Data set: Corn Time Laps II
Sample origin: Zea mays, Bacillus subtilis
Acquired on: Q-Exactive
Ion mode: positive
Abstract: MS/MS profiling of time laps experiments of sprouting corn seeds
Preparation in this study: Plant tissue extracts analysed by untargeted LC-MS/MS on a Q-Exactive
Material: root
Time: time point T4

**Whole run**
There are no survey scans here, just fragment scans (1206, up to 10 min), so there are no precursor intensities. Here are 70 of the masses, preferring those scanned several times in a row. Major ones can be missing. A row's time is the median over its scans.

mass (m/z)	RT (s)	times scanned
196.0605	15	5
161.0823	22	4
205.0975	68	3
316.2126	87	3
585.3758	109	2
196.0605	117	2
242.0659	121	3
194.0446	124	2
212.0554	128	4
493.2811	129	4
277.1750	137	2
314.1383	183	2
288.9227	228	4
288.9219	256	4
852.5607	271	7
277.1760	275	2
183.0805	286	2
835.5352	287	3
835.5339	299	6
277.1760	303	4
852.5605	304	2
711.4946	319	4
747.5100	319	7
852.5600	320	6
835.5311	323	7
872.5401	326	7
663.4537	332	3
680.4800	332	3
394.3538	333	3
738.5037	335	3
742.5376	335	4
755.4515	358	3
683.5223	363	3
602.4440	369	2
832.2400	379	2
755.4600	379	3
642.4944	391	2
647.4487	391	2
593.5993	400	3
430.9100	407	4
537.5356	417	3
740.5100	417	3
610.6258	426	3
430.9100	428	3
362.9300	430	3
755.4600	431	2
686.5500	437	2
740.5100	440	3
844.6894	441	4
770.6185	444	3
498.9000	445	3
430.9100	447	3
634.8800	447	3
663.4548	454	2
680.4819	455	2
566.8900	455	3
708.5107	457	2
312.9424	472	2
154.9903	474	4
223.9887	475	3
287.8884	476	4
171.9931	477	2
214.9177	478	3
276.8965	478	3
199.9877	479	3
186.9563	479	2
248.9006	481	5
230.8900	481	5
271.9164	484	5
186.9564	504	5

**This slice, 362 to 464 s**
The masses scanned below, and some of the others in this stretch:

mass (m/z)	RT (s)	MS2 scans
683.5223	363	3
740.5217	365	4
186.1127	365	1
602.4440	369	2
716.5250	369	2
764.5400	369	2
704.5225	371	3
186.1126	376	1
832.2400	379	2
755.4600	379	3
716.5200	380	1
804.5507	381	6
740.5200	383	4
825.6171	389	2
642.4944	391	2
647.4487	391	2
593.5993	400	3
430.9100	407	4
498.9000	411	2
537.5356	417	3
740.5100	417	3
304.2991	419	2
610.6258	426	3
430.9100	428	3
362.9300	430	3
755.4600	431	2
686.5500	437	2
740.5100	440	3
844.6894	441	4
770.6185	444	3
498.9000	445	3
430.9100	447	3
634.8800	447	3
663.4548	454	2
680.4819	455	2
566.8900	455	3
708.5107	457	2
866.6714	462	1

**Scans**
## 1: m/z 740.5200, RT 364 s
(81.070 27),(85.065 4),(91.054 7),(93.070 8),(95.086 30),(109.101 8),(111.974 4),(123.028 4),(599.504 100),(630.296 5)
PE 36:4, C41H74NO8P, [M+H]+; phosphatidylethanolamine by its class-specific fragments.
Peak formulas, by exact mass:
81.070 = C6H9+
85.065 = C5H9O+
91.054 = C7H7+
93.070 = C7H9+
95.086 = C7H11+
109.101 = C8H13+
123.028 = C3H7O5+
599.504 = C39H67O4+ loss of C2H8NO4P

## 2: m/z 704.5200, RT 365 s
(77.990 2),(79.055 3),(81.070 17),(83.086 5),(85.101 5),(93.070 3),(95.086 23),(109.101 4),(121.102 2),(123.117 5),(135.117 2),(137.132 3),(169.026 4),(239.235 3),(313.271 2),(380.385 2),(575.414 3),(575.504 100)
Composition C38H75NO8P+; not identified further. Confidence 1.00. Class: Glycerophospholipids.
Peak formulas, by exact mass:
81.070 = C6H9+
83.086 = C6H11+
85.101 = C6H13+
95.086 = C7H11+
109.101 = C8H13+
123.117 = C9H15+
575.504 = C37H67O4+

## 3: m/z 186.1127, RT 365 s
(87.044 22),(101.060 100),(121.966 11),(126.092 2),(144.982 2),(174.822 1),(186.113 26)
Composition C9H16NO3+; not identified further. Confidence 0.99.
Peak formulas, by exact mass:
87.044 = C4H7O2+ loss of C5H9NO
101.060 = C5H9O2+ loss of C4H7NO
186.113 = C9H16NO3+ (precursor)

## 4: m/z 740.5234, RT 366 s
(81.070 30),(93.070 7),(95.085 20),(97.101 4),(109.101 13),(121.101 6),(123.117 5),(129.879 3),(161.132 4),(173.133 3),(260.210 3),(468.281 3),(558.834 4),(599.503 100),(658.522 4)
phosphatidylethanolamine; PE 36:4; C41H74NO8P; [M+H]+. Sum composition; the individual chains are not resolved.
Peak formulas, by exact mass:
81.070 = C6H9+
93.070 = C7H9+
95.085 = C7H11+
109.101 = C8H13+
121.101 = C9H13+
123.117 = C9H15+
599.503 = C39H67O4+ loss of C2H8NO4P

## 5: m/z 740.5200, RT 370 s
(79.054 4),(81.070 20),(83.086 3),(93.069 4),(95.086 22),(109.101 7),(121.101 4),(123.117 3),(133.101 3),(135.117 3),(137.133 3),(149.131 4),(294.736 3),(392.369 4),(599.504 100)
PE 36:4, C41H74NO8P, [M+H]+; phosphatidylethanolamine by its class-specific fragments.
Peak formulas, by exact mass:
79.054 = C6H7+
81.070 = C6H9+
93.069 = C7H9+
95.086 = C7H11+
109.101 = C8H13+
121.101 = C9H13+
599.504 = C39H67O4+ loss of C2H8NO4P

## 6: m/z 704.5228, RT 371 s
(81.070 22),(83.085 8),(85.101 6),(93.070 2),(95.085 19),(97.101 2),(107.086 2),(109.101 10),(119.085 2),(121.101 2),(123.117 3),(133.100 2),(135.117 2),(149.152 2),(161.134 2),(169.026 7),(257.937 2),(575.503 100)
Composition C38H75NO8P+; not identified further. Confidence 1.00. Class: Glycerophospholipids.
Peak formulas, by exact mass:
81.070 = C6H9+
83.085 = C6H11+
85.101 = C6H13+
95.085 = C7H11+
109.101 = C8H13+
169.026 = C4H10O5P+
575.503 = C37H67O4+

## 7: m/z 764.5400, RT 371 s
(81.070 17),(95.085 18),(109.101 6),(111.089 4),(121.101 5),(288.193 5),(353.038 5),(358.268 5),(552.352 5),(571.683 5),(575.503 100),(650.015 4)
[M+NH4]+ of PG 34:2, C40H75O10P (rule-based lipid annotation).
Peak formulas, by exact mass:
81.070 = C6H9+
95.085 = C7H11+
109.101 = C8H13+
121.101 = C9H13+
575.503 = C37H67O4+

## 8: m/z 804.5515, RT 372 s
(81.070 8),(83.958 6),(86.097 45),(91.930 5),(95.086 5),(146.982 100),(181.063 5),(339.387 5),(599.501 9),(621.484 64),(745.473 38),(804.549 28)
Likely formula C44H80NO8P ([M+Na]+, ion C44H80NNaO8P+). Confidence 0.96. Class: Glycerophospholipids.
Peak formulas, by exact mass:
81.070 = C6H9+
86.097 = C5H12N+
95.086 = C7H11+
146.982 = C2H5NaO4P+
804.549 = C44H80NNaO8P+ (precursor)

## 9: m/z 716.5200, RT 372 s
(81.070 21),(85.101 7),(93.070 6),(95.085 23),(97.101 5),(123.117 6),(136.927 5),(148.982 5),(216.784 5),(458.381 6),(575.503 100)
[M+H]+ of PE 34:2, C39H74NO8P (rule-based lipid annotation).
Peak formulas, by exact mass:
81.070 = C6H9+
85.101 = C6H13+
93.070 = C7H9+
95.085 = C7H11+
97.101 = C7H13+
123.117 = C9H15+
575.503 = C37H67O4+ loss of C2H8NO4P

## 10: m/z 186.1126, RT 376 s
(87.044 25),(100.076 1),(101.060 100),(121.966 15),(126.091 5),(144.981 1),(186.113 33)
Composition C9H16NO3+; not identified further. Confidence 0.99.
Peak formulas, by exact mass:
87.044 = C4H7O2+ loss of C5H9NO
101.060 = C5H9O2+ loss of C4H7NO
126.091 = C7H12NO+ loss of C2H4O2
186.113 = C9H16NO3+ (precursor)

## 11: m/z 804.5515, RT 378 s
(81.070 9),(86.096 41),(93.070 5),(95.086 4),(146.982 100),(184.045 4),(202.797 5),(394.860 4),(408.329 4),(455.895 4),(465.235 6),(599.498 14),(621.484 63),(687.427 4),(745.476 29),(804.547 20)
Likely formula C44H80NO8P ([M+Na]+, ion C44H80NNaO8P+). Confidence 0.96. Class: Glycerophospholipids.
Peak formulas, by exact mass:
81.070 = C6H9+
86.096 = C5H12N+
93.070 = C7H9+
95.086 = C7H11+
146.982 = C2H5NaO4P+
745.476 = C41H71NaO8P+ loss of C3H9N
804.547 = C44H80NNaO8P+ (precursor)

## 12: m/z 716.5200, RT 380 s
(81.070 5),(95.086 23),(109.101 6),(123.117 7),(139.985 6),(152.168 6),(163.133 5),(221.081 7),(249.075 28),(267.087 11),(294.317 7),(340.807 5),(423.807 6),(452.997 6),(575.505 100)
[M+H]+ of PE 34:2, C39H74NO8P (rule-based lipid annotation).
Peak formulas, by exact mass:
81.070 = C6H9+
95.086 = C7H11+
109.101 = C8H13+
123.117 = C9H15+
163.133 = C8H19O3+
221.081 = C12H13O4+
249.075 = C13H13O5+
294.317 = C20H40N+
575.505 = C37H67O4+ loss of C2H8NO4P

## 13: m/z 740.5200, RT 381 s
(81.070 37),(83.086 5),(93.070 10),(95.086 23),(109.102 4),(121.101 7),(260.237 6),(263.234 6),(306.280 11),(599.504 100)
Fragments are those of a phosphatidylethanolamine. Mass fits PE 36:4, C41H74NO8P, as [M+H]+.
Peak formulas, by exact mass:
81.070 = C6H9+
83.086 = C6H11+
93.070 = C7H9+
95.086 = C7H11+
109.102 = C8H13+
121.101 = C9H13+
260.237 = C18H30N+
306.280 = C20H36NO+
599.504 = C39H67O4+ loss of C2H8NO4P

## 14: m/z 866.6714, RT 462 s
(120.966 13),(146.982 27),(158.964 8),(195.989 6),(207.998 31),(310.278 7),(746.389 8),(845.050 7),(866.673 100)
Composition C48H93NNaO10+; not identified further. This ion alone may not settle the call.

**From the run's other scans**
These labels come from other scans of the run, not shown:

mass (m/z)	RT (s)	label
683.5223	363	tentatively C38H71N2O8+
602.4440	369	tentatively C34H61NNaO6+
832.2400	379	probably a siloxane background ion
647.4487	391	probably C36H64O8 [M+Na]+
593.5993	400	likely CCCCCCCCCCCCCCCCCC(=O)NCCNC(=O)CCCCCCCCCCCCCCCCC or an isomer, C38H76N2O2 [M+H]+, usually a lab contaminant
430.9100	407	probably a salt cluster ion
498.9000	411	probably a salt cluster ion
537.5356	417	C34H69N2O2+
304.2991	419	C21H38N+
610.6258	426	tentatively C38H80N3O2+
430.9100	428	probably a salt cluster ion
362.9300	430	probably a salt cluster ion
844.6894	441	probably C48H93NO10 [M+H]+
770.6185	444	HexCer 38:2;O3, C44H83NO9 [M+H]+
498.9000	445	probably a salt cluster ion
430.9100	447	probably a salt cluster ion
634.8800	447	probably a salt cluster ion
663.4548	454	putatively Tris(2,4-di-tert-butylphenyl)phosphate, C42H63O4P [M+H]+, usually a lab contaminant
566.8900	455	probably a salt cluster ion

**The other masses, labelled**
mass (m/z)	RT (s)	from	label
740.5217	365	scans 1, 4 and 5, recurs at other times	PE 36:4, C41H74NO8P [M+H]+ (perhaps background, or a peak's tail)
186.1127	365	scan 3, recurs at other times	C9H16NO3+ (perhaps background, or a peak's tail)
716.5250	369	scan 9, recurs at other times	PE 34:2, C39H74NO8P [M+H]+ (perhaps background, or a peak's tail)
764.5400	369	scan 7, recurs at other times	PG 34:2 or its isomer BMP, C40H75O10P [M+NH4]+ (perhaps background, or a peak's tail)
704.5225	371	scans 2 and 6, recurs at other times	C38H75NO8P+ (perhaps background, or a peak's tail)
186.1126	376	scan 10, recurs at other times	C9H16NO3+ (perhaps background, or a peak's tail)
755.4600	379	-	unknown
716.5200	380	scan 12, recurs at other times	PE 34:2, C39H74NO8P [M+H]+ (perhaps background, or a peak's tail)
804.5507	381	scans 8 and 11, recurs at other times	probably C44H80NO8P [M+Na]+ (perhaps background, or a peak's tail)
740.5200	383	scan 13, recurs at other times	PE 36:4, C41H74NO8P [M+H]+ (perhaps background, or a peak's tail)
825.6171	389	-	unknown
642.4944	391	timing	probably [M+NH4]+ of the molecule that gives 647.4487 (C36H64O8)
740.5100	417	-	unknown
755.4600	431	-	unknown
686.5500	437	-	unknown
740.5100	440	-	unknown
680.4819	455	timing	probably [M+NH4]+ of the molecule that gives 663.4548 (putatively Tris(2,4-di-tert-butylphenyl)phosphate), usually a lab contaminant
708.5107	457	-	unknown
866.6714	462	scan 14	probably C48H93NNaO10+

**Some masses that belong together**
- At 391 s, 2 masses probably come from one molecule, C36H64O8: 647.4487 [M+Na]+ and 642.4944 [M+NH4]+.
- At 454 s, 2 masses probably come from one molecule, putatively Tris(2,4-di-tert-butylphenyl)phosphate (C42H63O4P), usually a lab contaminant: 663.4548 [M+H]+ and 680.4819 [M+NH4]+.